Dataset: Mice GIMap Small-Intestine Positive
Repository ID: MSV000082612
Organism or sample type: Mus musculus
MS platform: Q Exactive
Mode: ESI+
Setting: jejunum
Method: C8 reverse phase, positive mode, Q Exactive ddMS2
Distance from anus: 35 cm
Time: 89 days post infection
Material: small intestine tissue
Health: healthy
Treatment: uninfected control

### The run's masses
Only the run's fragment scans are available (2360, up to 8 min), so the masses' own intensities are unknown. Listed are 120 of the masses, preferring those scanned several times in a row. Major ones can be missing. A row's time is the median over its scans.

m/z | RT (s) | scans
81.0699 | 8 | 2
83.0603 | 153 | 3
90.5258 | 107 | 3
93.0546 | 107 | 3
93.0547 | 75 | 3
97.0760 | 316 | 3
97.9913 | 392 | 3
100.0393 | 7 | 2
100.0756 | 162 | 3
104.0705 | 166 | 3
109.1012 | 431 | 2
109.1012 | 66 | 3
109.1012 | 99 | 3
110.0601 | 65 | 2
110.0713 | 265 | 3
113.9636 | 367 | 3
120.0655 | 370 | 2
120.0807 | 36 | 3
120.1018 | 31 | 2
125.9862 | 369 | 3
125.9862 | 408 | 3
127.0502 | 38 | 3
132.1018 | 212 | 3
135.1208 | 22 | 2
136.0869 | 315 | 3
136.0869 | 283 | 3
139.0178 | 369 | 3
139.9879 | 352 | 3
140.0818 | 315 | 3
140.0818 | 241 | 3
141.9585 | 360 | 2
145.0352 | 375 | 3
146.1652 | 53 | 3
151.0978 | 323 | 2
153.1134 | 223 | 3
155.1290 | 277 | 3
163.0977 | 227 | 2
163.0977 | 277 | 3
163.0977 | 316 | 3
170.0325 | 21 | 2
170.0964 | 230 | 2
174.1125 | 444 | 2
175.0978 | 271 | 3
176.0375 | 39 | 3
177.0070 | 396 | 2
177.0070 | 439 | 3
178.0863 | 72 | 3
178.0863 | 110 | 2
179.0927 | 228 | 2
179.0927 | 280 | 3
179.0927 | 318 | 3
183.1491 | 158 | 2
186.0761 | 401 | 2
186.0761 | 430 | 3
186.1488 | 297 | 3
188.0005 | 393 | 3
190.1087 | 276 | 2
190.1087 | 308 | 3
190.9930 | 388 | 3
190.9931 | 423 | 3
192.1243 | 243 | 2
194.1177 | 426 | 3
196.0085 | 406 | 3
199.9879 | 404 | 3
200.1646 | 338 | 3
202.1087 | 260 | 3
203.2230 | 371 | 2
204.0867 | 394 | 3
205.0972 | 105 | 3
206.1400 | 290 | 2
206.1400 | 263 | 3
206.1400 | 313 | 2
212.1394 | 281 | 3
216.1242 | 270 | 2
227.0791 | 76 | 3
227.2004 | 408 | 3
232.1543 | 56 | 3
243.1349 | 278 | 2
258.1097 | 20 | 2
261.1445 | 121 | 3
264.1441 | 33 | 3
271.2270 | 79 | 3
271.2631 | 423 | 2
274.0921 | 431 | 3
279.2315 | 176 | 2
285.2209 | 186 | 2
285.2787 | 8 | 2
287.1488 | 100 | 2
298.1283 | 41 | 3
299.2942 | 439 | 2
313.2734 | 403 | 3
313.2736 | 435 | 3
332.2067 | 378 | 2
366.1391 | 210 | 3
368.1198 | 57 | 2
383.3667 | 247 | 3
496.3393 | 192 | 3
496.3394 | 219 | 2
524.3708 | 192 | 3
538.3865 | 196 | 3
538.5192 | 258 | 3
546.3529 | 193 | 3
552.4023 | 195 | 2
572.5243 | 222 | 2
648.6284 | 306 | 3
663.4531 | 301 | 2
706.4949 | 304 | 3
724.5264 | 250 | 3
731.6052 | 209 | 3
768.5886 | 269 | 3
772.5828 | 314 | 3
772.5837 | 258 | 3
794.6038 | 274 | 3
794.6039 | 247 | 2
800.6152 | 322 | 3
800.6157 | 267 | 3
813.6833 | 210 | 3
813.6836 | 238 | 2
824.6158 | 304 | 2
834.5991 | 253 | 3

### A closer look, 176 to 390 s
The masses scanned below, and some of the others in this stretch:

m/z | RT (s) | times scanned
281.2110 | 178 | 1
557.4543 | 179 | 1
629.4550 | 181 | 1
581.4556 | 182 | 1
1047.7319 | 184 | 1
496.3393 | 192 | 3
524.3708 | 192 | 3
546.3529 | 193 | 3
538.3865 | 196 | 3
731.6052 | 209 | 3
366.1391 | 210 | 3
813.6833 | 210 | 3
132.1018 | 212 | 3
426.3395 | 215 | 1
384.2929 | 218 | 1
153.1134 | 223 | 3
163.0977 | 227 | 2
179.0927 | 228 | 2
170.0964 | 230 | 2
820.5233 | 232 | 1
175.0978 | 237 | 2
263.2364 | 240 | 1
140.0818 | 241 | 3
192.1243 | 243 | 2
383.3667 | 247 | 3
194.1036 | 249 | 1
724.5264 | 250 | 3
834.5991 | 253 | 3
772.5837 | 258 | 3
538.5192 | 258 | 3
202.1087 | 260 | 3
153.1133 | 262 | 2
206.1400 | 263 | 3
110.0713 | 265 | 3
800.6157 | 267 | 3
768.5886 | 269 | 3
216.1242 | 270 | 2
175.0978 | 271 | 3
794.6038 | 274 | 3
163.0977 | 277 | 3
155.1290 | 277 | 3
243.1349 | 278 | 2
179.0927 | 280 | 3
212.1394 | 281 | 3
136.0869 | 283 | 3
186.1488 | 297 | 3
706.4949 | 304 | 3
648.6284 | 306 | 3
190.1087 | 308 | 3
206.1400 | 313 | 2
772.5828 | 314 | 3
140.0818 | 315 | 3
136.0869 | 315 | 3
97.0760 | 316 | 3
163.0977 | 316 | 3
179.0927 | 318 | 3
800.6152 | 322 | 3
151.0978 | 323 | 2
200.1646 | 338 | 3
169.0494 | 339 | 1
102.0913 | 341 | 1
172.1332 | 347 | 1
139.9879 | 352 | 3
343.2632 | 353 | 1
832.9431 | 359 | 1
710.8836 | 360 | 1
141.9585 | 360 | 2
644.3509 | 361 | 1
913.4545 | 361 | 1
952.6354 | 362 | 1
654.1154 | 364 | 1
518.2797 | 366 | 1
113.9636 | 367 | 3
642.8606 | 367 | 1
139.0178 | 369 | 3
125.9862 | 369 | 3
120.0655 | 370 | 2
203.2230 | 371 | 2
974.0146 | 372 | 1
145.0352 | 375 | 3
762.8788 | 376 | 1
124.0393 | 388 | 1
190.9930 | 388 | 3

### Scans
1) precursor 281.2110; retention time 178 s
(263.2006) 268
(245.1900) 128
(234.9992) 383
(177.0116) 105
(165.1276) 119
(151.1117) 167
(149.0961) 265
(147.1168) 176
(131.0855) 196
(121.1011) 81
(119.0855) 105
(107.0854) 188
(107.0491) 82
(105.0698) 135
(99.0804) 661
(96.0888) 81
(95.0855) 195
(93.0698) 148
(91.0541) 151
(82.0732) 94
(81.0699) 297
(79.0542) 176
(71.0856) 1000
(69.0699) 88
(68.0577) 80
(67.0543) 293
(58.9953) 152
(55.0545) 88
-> A weak lead: FA 17:3;O, C17H28O3, [M+H]+. Estimated probability 0.61.
Peak formulas, by exact mass: 263.2006 C17H27O2+; 245.1900 C17H25O+; 165.1276 C11H17O+; 151.1117 C10H15O+; 149.0961 C10H13O+; 147.1168 C11H15+; 131.0855 C10H11+; 121.1011 C9H13+; 119.0855 C9H11+; 107.0854 C8H11+; 107.0491 C7H7O+; 105.0698 C8H9+; 99.0804 C6H11O+; 95.0855 C7H11+; 93.0698 C7H9+; 91.0541 C7H7+; 81.0699 C6H9+; 79.0542 C6H7+; 71.0856 C5H11+; 69.0699 C5H9+; 67.0543 C5H7+; 55.0545 C4H7+

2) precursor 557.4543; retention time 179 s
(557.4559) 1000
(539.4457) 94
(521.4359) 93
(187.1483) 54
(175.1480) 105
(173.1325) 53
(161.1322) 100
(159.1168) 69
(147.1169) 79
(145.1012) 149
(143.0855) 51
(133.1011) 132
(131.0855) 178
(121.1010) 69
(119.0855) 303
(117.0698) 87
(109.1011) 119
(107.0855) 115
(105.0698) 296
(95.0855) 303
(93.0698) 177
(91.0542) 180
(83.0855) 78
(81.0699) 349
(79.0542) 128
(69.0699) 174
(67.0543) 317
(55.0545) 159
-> The ion is C36H61O4+. Estimated probability 1.00. Likely class: Fatty Acyls.
Peak formulas, by exact mass: 557.4559 C36H61O4+ (precursor); 539.4457 C36H59O3+; 521.4359 C36H57O2+; 187.1483 C14H19+; 175.1480 C13H19+; 173.1325 C13H17+; 161.1322 C12H17+; 159.1168 C12H15+; 147.1169 C11H15+; 145.1012 C11H13+; 143.0855 C11H11+; 133.1011 C10H13+; 131.0855 C10H11+; 121.1010 C9H13+; 119.0855 C9H11+; 117.0698 C9H9+; 109.1011 C8H13+; 107.0855 C8H11+; 105.0698 C8H9+; 95.0855 C7H11+; 93.0698 C7H9+; 91.0542 C7H7+; 83.0855 C6H11+; 81.0699 C6H9+; 79.0542 C6H7+; 69.0699 C5H9+; 67.0543 C5H7+; 55.0545 C4H7+

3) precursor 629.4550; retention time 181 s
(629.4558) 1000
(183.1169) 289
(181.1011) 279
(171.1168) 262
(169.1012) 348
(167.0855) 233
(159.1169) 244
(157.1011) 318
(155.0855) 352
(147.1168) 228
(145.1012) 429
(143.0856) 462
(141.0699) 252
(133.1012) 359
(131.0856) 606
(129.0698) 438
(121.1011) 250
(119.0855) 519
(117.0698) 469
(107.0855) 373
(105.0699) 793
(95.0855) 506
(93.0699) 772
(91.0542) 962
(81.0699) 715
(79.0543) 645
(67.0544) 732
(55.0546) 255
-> Tentative formulas, best first: C42H61O4+, score 0.62. The first would be C42H60O4 as [M+H]+. Under C42H61O4+: fragments: 183.1169 C14H15+, 181.1011 C14H13+, 171.1168 C13H15+, 169.1012 C13H13+, 167.0855 C13H11+, 159.1169 C12H15+, 157.1011 C12H13+, 155.0855 C12H11+, 147.1168 C11H15+, 145.1012 C11H13+, 143.0856 C11H11+, 141.0699 C11H9+, 133.1012 C10H13+, 131.0856 C10H11+, 129.0698 C10H9+, 121.1011 C9H13+, 119.0855 C9H11+, 117.0698 C9H9+, 107.0855 C8H11+, 105.0699 C8H9+, 95.0855 C7H11+, 93.0699 C7H9+, 91.0542 C7H7+, 81.0699 C6H9+, 79.0543 C6H7+, 67.0544 C5H7+, 55.0546 C4H7+.

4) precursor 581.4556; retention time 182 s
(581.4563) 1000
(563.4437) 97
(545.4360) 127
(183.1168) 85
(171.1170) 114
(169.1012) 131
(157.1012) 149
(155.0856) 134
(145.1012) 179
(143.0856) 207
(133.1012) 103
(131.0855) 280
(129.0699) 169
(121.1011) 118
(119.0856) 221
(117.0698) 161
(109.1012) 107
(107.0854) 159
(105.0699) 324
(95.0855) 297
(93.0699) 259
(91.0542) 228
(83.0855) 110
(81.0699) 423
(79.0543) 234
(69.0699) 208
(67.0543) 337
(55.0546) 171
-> The ion is C38H61O4+. Estimated probability 0.93.
Peak formulas, by exact mass: 581.4563 C38H61O4+ (precursor); 563.4437 C38H59O3+; 545.4360 C38H57O2+; 183.1168 C14H15+; 171.1170 C13H15+; 169.1012 C13H13+; 157.1012 C12H13+; 155.0856 C12H11+; 145.1012 C11H13+; 143.0856 C11H11+; 133.1012 C10H13+; 131.0855 C10H11+; 129.0699 C10H9+; 121.1011 C9H13+; 119.0856 C9H11+; 117.0698 C9H9+; 109.1012 C8H13+; 107.0854 C8H11+; 105.0699 C8H9+; 95.0855 C7H11+; 93.0699 C7H9+; 91.0542 C7H7+; 83.0855 C6H11+; 81.0699 C6H9+; 79.0543 C6H7+; 69.0699 C5H9+; 67.0543 C5H7+; 55.0546 C4H7+

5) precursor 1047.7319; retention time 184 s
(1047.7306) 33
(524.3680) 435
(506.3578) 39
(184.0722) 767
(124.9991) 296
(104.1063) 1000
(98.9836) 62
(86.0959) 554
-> The ion is C52H109N2O14P2+. Estimated probability 0.99. Likely class: Glycerophospholipids.
Peak formulas, by exact mass: 1047.7306 C52H109N2O14P2+ (precursor); 104.1063 C5H14NO+; 98.9836 H4O4P+; 86.0959 C5H12N+

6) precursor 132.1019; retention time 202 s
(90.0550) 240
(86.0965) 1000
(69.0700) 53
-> [M+H]+ of C6H13NO2; a weak lead is Leucine, CC(C)CC(N)C(=O)O or something close to it. Estimated probability 0.55. Likely class: Carboxylic acids and derivatives.
Peak formulas, by exact mass: 90.0550 C3H8NO2+; 86.0965 C5H12N+; 69.0700 C5H9+

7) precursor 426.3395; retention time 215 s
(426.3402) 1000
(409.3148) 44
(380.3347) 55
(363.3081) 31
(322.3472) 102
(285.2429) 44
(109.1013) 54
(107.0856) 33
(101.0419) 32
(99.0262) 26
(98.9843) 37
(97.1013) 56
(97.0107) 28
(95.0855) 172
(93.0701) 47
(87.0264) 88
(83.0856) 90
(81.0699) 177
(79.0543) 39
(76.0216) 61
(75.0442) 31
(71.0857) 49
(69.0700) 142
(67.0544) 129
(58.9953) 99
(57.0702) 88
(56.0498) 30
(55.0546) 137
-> Losses from the precursor: CH2O2 to 380.3347. Tentative formulas, best first: C25H48NO2S+, score 0.66. The first would be C25H47NO2S as [M+H]+. Under C25H48NO2S+: peaks explained: 409.3148 C25H45O2S+, 380.3347 C24H46NS+, 363.3081 C24H43S+, 322.3472 C22H44N+, 109.1013 C8H13+, 107.0856 C8H11+, 101.0419 C5H9S+, 99.0262 C5H7S+, 97.1013 C7H13+, 97.0107 C5H5S+, 95.0855 C7H11+, 93.0701 C7H9+, 87.0264 C4H7S+, 83.0856 C6H11+, 81.0699 C6H9+, 79.0543 C6H7+, 76.0216 C2H6NS+, 75.0442 C3H7O2+, 71.0857 C5H11+, 69.0700 C5H9+, 67.0544 C5H7+, 58.9953 C2H3S+, 57.0702 C4H9+, 56.0498 C3H6N+, 55.0546 C4H7+.

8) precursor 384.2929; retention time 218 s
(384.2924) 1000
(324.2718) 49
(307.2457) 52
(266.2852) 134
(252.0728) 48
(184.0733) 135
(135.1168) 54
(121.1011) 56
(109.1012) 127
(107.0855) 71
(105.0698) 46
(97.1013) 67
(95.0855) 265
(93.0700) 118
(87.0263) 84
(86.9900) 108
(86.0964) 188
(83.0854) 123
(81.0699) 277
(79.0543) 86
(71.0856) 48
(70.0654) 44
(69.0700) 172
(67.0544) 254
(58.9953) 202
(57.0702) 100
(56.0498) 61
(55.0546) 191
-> Losses from the precursor: C2H4O2 to 324.2718. Tentative formulas, best first: C22H42NO2S+, score 0.89. The first would be C22H41NO2S as [M+H]+. Under C22H42NO2S+: fragment formulas: 324.2718 C20H38NS+, 307.2457 C20H35S+, 266.2852 C18H36N+, 135.1168 C10H15+, 121.1011 C9H13+, 109.1012 C8H13+, 107.0855 C8H11+, 105.0698 C8H9+, 97.1013 C7H13+, 95.0855 C7H11+, 93.0700 C7H9+, 87.0263 C4H7S+, 86.9900 C3H3OS+, 86.0964 C5H12N+, 83.0854 C6H11+, 81.0699 C6H9+, 79.0543 C6H7+, 71.0856 C5H11+, 70.0654 C4H8N+, 69.0700 C5H9+, 67.0544 C5H7+, 58.9953 C2H3S+, 57.0702 C4H9+, 56.0498 C3H6N+, 55.0546 C4H7+.

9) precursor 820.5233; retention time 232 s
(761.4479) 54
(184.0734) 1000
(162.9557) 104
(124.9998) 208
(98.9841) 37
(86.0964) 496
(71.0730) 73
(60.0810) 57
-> Small ions: 86.0964 C5H12N+, 60.0810 C3H10N+.

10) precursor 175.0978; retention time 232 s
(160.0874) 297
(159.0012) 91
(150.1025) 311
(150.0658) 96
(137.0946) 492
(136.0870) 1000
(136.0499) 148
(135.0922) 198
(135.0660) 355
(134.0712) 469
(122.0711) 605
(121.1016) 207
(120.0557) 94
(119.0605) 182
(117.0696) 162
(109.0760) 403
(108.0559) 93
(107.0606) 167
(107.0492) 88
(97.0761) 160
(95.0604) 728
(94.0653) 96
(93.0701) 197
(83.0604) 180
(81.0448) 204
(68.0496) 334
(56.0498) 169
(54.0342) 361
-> The ion is C9H11N4+. A better scan would help confirm this. Estimated probability 0.97.
Peak formulas, by exact mass: 136.0870 C7H10N3+; 135.0922 C8H11N2+; 135.0660 C6H7N4+; 134.0712 C7H8N3+; 122.0711 C6H8N3+; 120.0557 C6H6N3+; 119.0605 C7H7N2+; 109.0760 C6H9N2+; 108.0559 C5H6N3+; 107.0606 C6H7N2+; 97.0761 C5H9N2+; 95.0604 C5H7N2+; 94.0653 C6H8N+; 93.0701 C7H9+; 83.0604 C4H7N2+; 81.0448 C4H5N2+; 68.0496 C4H6N+; 56.0498 C3H6N+; 54.0342 C3H4N+

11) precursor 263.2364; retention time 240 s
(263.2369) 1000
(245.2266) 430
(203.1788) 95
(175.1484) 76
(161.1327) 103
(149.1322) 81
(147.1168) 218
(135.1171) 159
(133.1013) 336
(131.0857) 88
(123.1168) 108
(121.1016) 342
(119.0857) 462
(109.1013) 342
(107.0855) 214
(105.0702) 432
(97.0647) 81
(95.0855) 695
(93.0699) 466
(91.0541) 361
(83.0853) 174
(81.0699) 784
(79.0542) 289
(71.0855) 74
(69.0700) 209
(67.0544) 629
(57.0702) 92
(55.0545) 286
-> The ion is C18H31O+. Estimated probability 1.00. Likely class: Fatty Acyls.
Peak formulas, by exact mass: 263.2369 C18H31O+ (precursor); 245.2266 C18H29+; 203.1788 C15H23+; 175.1484 C13H19+; 161.1327 C12H17+; 149.1322 C11H17+; 147.1168 C11H15+; 135.1171 C10H15+; 133.1013 C10H13+; 131.0857 C10H11+; 123.1168 C9H15+; 121.1016 C9H13+; 119.0857 C9H11+; 109.1013 C8H13+; 107.0855 C8H11+; 105.0702 C8H9+; 97.0647 C6H9O+; 95.0855 C7H11+; 93.0699 C7H9+; 91.0541 C7H7+; 83.0853 C6H11+; 81.0699 C6H9+; 79.0542 C6H7+; 71.0855 C5H11+; 69.0700 C5H9+; 67.0544 C5H7+; 57.0702 C4H9+; 55.0545 C4H7+

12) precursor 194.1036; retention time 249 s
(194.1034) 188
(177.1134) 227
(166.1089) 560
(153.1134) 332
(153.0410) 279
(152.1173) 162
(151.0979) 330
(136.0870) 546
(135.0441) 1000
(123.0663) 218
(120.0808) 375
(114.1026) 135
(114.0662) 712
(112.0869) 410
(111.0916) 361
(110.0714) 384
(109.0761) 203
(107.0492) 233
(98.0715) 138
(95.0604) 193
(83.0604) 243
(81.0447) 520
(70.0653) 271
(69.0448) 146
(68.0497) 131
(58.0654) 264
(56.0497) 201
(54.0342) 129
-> Best ion formula, uncertain: C8H12N5O+. This ion alone may not settle the call. Estimated probability 0.89.
Peak formulas, by exact mass: 194.1034 C8H12N5O+ (precursor); 166.1089 C7H12N5+; 151.0979 C7H11N4+; 136.0870 C7H10N3+; 123.0663 C5H7N4+; 114.0662 C4H8N3O+; 112.0869 C5H10N3+; 111.0916 C6H11N2+; 110.0714 C5H8N3+; 109.0761 C6H9N2+; 98.0715 C4H8N3+; 95.0604 C5H7N2+; 83.0604 C4H7N2+; 81.0447 C4H5N2+; 70.0653 C4H8N+; 69.0448 C3H5N2+; 68.0497 C4H6N+; 58.0654 C3H8N+; 56.0497 C3H6N+; 54.0342 C3H4N+

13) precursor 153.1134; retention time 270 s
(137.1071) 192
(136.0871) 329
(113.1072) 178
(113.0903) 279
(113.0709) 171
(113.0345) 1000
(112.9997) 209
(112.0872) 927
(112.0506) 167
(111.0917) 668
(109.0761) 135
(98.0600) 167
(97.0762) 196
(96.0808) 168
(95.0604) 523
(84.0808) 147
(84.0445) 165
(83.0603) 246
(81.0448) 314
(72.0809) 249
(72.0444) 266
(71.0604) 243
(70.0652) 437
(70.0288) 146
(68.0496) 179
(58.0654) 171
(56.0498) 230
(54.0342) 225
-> The ion is C7H13N4+. Estimated probability 0.96.
Peak formulas, by exact mass: 136.0871 C7H10N3+; 113.1072 C6H13N2+; 112.0872 C5H10N3+; 111.0917 C6H11N2+; 109.0761 C6H9N2+; 97.0762 C5H9N2+; 96.0808 C6H10N+; 95.0604 C5H7N2+; 84.0808 C5H10N+; 83.0603 C4H7N2+; 81.0448 C4H5N2+; 72.0809 C4H10N+; 71.0604 C3H7N2+; 70.0652 C4H8N+; 68.0496 C4H6N+; 58.0654 C3H8N+; 56.0498 C3H6N+; 54.0342 C3H4N+

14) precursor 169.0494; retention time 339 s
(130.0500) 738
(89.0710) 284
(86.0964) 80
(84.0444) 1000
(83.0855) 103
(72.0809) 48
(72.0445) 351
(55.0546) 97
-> The ion is C8H9O4+. This ion alone may not settle the call. Much of the strong signal is not assigned to this ion.

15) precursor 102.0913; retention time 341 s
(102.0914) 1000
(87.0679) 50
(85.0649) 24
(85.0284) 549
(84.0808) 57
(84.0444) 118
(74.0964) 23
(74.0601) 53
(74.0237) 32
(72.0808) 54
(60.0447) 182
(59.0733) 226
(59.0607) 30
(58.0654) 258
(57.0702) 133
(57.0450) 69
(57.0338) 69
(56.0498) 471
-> The ion is C5H12NO+. Estimated probability 1.00.
Peak formulas, by exact mass: 102.0914 C5H12NO+ (precursor); 85.0649 C5H9O+; 84.0808 C5H10N+; 74.0964 C4H12N+; 74.0601 C3H8NO+; 72.0808 C4H10N+; 60.0447 C2H6NO+; 58.0654 C3H8N+; 57.0702 C4H9+; 57.0338 C3H5O+; 56.0498 C3H6N+

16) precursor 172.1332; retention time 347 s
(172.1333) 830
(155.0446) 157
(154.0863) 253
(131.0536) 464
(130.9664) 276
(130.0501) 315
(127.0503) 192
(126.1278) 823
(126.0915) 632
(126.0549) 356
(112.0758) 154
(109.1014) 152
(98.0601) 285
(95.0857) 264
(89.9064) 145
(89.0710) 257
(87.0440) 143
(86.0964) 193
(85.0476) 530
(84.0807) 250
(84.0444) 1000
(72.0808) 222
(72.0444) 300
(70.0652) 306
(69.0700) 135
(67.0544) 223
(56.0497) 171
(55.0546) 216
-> C9H18NO2+; most likely C9H17NO2 as [M+H]+. No structure assigned. Estimated probability 0.77.
Peak formulas, by exact mass: 172.1333 C9H18NO2+ (precursor); 126.1278 C8H16N+; 126.0915 C7H12NO+; 112.0758 C6H10NO+; 109.1014 C8H13+; 98.0601 C5H8NO+; 95.0857 C7H11+; 87.0440 C4H7O2+; 86.0964 C5H12N+; 84.0807 C5H10N+; 84.0444 C4H6NO+; 72.0808 C4H10N+; 72.0444 C3H6NO+; 70.0652 C4H8N+; 69.0700 C5H9+; 67.0544 C5H7+; 56.0497 C3H6N+; 55.0546 C4H7+

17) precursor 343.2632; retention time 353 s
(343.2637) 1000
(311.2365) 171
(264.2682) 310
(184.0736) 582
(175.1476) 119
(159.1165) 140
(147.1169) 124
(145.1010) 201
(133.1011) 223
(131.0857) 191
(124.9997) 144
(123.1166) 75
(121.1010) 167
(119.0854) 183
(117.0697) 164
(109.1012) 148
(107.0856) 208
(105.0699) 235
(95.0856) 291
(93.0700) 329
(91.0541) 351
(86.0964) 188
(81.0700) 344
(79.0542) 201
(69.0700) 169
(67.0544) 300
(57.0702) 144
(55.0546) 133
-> Losses from the precursor: CH4O to 311.2365. Small ions: 159.1165 C12H15+, 147.1169 C11H15+, 145.1010 C11H13+, 133.1011 C10H13+, 131.0857 C10H11+, 123.1166 C9H15+, 121.1010 C9H13+, 119.0854 C9H11+, 117.0697 C9H9+, 109.1012 C8H13+, 107.0856 C8H11+, 105.0699 C8H9+, 95.0856 C7H11+, 93.0700 C7H9+, 91.0541 C7H7+, 86.0964 C5H12N+, 81.0700 C6H9+, 79.0542 C6H7+, 69.0700 C5H9+, 67.0544 C5H7+, 57.0702 C4H9+, 55.0546 C4H7+.

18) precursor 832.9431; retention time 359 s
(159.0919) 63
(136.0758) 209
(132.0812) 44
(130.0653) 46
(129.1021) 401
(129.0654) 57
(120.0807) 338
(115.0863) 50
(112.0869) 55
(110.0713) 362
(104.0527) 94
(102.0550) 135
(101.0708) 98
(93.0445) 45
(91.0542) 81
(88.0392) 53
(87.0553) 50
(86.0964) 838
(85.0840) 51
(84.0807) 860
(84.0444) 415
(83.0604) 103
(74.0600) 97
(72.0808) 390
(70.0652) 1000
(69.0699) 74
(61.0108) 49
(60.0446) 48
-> Small ions: 159.0919 C10H11N2+, 136.0758 C8H10NO+, 129.1021 C6H13N2O+, 129.0654 C5H9N2O2+, 120.0807 C8H10N+, 112.0869 C5H10N3+, 110.0713 C5H8N3+, 102.0550 C4H8NO2+, 101.0708 C4H9N2O+, 91.0542 C7H7+, 88.0392 C3H6NO2+, 86.0964 C5H12N+, 84.0807 C5H10N+, 84.0444 C4H6NO+, 83.0604 C4H7N2+, 74.0600 C3H8NO+, 72.0808 C4H10N+, 70.0652 C4H8N+, 69.0699 C5H9+.

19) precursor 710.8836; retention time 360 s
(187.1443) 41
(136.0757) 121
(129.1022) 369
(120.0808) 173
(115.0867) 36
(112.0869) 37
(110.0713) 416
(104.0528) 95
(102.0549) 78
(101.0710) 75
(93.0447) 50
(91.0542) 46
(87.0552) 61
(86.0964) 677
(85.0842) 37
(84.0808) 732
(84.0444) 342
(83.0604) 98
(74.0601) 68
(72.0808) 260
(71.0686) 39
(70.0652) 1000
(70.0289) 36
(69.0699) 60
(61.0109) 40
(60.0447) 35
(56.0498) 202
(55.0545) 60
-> Small ions: 136.0757 C8H10NO+, 129.1022 C6H13N2O+, 120.0808 C8H10N+, 110.0713 C5H8N3+, 102.0549 C4H8NO2+, 101.0710 C4H9N2O+, 87.0552 C3H7N2O+, 86.0964 C5H12N+, 84.0808 C5H10N+, 84.0444 C4H6NO+, 83.0604 C4H7N2+, 74.0601 C3H8NO+, 72.0808 C4H10N+, 70.0652 C4H8N+, 69.0699 C5H9+, 56.0498 C3H6N+, 55.0545 C4H7+.

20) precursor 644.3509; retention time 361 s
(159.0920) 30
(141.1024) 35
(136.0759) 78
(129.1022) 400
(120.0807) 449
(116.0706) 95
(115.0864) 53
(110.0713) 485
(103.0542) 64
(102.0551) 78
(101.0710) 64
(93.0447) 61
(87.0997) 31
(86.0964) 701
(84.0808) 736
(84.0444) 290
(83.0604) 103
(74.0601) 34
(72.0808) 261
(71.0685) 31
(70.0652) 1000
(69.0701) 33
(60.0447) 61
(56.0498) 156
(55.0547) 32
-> Small ions: 136.0759 C8H10NO+, 129.1022 C6H13N2O+, 120.0807 C8H10N+, 116.0706 C5H10NO2+, 115.0864 C5H11N2O+, 110.0713 C5H8N3+, 103.0542 C8H7+, 102.0551 C4H8NO2+, 101.0710 C4H9N2O+, 93.0447 C5H5N2+, 86.0964 C5H12N+, 84.0808 C5H10N+, 84.0444 C4H6NO+, 83.0604 C4H7N2+, 72.0808 C4H10N+, 70.0652 C4H8N+, 60.0447 C2H6NO+, 56.0498 C3H6N+. Tentative formulas, best first: C29H50N5O11+, score 0.21.

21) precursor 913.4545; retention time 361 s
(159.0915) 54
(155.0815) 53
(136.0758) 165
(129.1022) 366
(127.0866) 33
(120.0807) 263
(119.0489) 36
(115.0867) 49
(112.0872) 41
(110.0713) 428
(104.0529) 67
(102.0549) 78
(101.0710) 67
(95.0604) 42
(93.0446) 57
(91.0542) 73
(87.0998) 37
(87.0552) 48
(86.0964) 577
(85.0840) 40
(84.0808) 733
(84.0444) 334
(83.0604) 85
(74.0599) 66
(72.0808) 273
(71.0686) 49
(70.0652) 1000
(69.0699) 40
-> Small ions: 159.0915 C10H11N2+, 155.0815 C7H11N2O2+, 136.0758 C8H10NO+, 129.1022 C6H13N2O+, 120.0807 C8H10N+, 110.0713 C5H8N3+, 102.0549 C4H8NO2+, 101.0710 C4H9N2O+, 93.0446 C5H5N2+, 91.0542 C7H7+, 86.0964 C5H12N+, 84.0808 C5H10N+, 84.0444 C4H6NO+, 83.0604 C4H7N2+, 74.0599 C3H8NO+, 72.0808 C4H10N+, 70.0652 C4H8N+.

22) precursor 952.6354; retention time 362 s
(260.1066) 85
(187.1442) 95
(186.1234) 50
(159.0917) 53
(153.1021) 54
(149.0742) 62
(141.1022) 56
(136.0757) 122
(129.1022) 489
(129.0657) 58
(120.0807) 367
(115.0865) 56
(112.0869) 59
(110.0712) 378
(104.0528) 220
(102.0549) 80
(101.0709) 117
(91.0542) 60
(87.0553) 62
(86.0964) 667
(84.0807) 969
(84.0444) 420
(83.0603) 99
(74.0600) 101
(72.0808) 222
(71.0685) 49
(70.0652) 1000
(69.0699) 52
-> Small ions: 159.0917 C10H11N2+, 153.1021 C8H13N2O+, 141.1022 C7H13N2O+, 136.0757 C8H10NO+, 129.1022 C6H13N2O+, 129.0657 C5H9N2O2+, 120.0807 C8H10N+, 115.0865 C5H11N2O+, 112.0869 C5H10N3+, 110.0712 C5H8N3+, 102.0549 C4H8NO2+, 101.0709 C4H9N2O+, 91.0542 C7H7+, 87.0553 C3H7N2O+, 86.0964 C5H12N+, 84.0807 C5H10N+, 84.0444 C4H6NO+, 83.0603 C4H7N2+, 74.0600 C3H8NO+, 72.0808 C4H10N+, 70.0652 C4H8N+, 69.0699 C5H9+.

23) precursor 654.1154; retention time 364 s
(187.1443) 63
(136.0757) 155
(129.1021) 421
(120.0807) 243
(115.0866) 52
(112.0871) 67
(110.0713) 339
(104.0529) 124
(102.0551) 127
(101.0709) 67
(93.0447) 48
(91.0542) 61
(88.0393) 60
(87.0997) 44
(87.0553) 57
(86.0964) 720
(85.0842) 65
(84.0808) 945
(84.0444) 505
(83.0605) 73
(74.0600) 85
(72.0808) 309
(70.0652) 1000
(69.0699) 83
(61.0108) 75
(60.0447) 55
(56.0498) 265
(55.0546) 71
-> Small ions: 136.0757 C8H10NO+, 129.1021 C6H13N2O+, 120.0807 C8H10N+, 115.0866 C5H11N2O+, 112.0871 C5H10N3+, 110.0713 C5H8N3+, 102.0551 C4H8NO2+, 101.0709 C4H9N2O+, 91.0542 C7H7+, 88.0393 C3H6NO2+, 87.0553 C3H7N2O+, 86.0964 C5H12N+, 84.0808 C5H10N+, 84.0444 C4H6NO+, 83.0605 C4H7N2+, 74.0600 C3H8NO+, 72.0808 C4H10N+, 70.0652 C4H8N+, 69.0699 C5H9+, 60.0447 C2H6NO+, 56.0498 C3H6N+, 55.0546 C4H7+.

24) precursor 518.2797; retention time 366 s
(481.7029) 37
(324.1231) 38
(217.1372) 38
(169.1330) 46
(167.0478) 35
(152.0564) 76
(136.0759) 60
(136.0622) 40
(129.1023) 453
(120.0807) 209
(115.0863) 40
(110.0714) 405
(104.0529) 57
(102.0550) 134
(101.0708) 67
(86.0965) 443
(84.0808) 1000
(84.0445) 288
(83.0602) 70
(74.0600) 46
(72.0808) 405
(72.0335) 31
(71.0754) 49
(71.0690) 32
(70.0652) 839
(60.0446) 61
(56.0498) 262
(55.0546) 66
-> Small ions: 136.0759 C8H10NO+, 129.1023 C6H13N2O+, 120.0807 C8H10N+, 110.0714 C5H8N3+, 102.0550 C4H8NO2+, 101.0708 C4H9N2O+, 86.0965 C5H12N+, 84.0808 C5H10N+, 84.0445 C4H6NO+, 83.0602 C4H7N2+, 72.0808 C4H10N+, 70.0652 C4H8N+, 60.0446 C2H6NO+, 56.0498 C3H6N+, 55.0546 C4H7+. Tentative formulas, best first: C34H36N3O2+, score 0.26; C26H40N5O4S+, score 0.17.

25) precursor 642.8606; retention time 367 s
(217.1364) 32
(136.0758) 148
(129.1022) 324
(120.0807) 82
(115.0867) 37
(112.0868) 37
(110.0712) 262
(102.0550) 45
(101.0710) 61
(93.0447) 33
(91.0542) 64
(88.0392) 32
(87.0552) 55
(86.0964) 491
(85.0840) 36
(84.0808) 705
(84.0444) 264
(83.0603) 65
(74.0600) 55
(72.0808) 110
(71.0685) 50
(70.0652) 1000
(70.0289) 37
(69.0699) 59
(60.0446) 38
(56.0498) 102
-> Small ions: 136.0758 C8H10NO+, 129.1022 C6H13N2O+, 120.0807 C8H10N+, 110.0712 C5H8N3+, 101.0710 C4H9N2O+, 91.0542 C7H7+, 87.0552 C3H7N2O+, 86.0964 C5H12N+, 84.0808 C5H10N+, 84.0444 C4H6NO+, 83.0603 C4H7N2+, 74.0600 C3H8NO+, 72.0808 C4H10N+, 70.0652 C4H8N+, 69.0699 C5H9+, 56.0498 C3H6N+.

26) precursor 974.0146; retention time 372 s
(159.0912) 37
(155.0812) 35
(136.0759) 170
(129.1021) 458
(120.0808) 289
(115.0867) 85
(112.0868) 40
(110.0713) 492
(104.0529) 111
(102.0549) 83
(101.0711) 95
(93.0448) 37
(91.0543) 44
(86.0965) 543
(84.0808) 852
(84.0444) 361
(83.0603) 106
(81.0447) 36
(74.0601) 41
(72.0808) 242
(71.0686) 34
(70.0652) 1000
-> Small ions: 136.0759 C8H10NO+, 129.1021 C6H13N2O+, 120.0808 C8H10N+, 115.0867 C5H11N2O+, 110.0713 C5H8N3+, 102.0549 C4H8NO2+, 101.0711 C4H9N2O+, 86.0965 C5H12N+, 84.0808 C5H10N+, 84.0444 C4H6NO+, 83.0603 C4H7N2+, 72.0808 C4H10N+, 70.0652 C4H8N+.

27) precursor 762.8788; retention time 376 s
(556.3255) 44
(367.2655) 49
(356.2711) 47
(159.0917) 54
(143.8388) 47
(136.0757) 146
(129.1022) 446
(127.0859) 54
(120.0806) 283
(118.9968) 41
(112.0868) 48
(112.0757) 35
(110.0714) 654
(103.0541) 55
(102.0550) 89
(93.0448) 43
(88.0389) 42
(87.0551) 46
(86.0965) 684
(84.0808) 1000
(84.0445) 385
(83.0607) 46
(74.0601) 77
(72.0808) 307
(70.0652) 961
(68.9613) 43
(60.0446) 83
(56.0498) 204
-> Small ions: 159.0917 C10H11N2+, 136.0757 C8H10NO+, 129.1022 C6H13N2O+, 120.0806 C8H10N+, 110.0714 C5H8N3+, 103.0541 C8H7+, 102.0550 C4H8NO2+, 86.0965 C5H12N+, 84.0808 C5H10N+, 84.0445 C4H6NO+, 74.0601 C3H8NO+, 72.0808 C4H10N+, 70.0652 C4H8N+, 60.0446 C2H6NO+, 56.0498 C3H6N+.

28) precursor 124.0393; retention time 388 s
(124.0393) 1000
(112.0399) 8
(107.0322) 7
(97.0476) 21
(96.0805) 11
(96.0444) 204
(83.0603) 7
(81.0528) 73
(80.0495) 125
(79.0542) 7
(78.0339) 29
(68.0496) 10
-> [M+H]+ of C6H5NO2; a weak lead is nicotinic acid, O=C(O)c1cccnc1 or something close to it. Estimated probability 0.68. Likely class: Pyridines and derivatives.
Peak formulas, by exact mass: 124.0393 C6H6NO2+ (precursor); 96.0444 C5H6NO+; 80.0495 C5H6N+; 78.0339 C5H4N+; 68.0496 C4H6N+
Ranked candidates for C6H5NO2 [M+H]+: nicotinic acid, O=C(O)c1cccnc1 (0.44); something else (0.56)

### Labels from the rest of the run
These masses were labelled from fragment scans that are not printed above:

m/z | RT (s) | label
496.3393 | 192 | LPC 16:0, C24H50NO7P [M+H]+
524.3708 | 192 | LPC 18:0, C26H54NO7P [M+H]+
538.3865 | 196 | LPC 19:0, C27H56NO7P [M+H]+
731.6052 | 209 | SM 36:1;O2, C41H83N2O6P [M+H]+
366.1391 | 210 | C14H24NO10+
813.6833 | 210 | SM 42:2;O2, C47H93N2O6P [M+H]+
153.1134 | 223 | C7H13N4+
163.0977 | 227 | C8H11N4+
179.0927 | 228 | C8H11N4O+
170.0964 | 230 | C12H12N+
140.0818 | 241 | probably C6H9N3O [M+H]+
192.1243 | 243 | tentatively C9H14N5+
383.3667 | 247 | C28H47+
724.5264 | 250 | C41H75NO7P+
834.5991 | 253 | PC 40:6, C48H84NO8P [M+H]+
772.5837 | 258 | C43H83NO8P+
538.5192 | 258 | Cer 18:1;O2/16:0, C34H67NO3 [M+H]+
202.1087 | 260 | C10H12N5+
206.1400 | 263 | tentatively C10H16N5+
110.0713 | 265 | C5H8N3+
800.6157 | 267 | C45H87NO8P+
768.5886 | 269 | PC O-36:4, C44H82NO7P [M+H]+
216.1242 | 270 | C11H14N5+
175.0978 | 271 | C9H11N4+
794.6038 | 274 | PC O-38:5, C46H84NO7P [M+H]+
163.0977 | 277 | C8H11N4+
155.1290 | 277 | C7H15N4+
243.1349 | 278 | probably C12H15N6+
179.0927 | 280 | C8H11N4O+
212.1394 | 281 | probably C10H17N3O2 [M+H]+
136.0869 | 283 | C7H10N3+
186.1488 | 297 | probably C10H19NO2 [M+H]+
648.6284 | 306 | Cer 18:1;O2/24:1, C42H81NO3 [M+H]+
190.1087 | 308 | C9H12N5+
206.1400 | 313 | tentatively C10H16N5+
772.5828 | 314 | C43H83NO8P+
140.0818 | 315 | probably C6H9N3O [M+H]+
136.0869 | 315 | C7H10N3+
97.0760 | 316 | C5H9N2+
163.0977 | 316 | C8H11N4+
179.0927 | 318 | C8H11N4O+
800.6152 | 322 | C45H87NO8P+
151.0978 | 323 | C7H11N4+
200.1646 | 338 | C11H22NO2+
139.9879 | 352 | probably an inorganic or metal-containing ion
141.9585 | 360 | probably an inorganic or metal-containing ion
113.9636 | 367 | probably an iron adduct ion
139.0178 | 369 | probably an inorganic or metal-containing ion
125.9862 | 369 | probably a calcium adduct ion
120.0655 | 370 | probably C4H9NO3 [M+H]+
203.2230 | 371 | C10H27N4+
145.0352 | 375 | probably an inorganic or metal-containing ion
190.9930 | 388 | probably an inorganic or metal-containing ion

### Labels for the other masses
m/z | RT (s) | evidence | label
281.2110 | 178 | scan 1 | tentatively FA 17:3;O, C17H28O3 [M+H]+
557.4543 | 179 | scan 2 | C36H61O4+
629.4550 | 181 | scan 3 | not assigned
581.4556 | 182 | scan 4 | C38H61O4+
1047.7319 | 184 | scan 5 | C52H109N2O14P2+
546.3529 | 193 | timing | probably [M+Na]+ of the molecule that gives 524.3708 (LPC 18:0)
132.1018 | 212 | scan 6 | tentatively Leucine or an isomer, C6H13NO2 [M+H]+
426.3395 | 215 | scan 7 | not assigned
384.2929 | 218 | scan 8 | not assigned
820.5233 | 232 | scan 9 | not assigned
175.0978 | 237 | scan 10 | probably C9H11N4+
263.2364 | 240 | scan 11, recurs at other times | C18H31O+ (perhaps background, or a peak's tail)
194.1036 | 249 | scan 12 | tentatively C8H12N5O+
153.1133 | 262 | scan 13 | C7H13N4+
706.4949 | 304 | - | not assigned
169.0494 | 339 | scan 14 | probably C8H9O4+ (the spectrum may be mixed)
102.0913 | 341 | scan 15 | C5H12NO+
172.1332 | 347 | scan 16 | probably C9H17NO2 [M+H]+
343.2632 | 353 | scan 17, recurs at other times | not assigned (perhaps background, or a peak's tail)
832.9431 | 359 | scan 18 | not assigned
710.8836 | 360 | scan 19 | not assigned
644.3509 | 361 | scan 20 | not assigned
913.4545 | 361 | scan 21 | not assigned
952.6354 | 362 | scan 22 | not assigned
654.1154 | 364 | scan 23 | not assigned
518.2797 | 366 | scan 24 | not assigned
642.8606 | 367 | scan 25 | not assigned
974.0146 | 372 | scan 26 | not assigned
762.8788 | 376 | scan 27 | not assigned
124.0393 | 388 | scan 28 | tentatively nicotinic acid or an isomer, C6H5NO2 [M+H]+

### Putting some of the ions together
- At 192 s, 2 masses probably come from one molecule, LPC 18:0 (C26H54NO7P): 524.3708 [M+H]+ and 546.3529 [M+Na]+.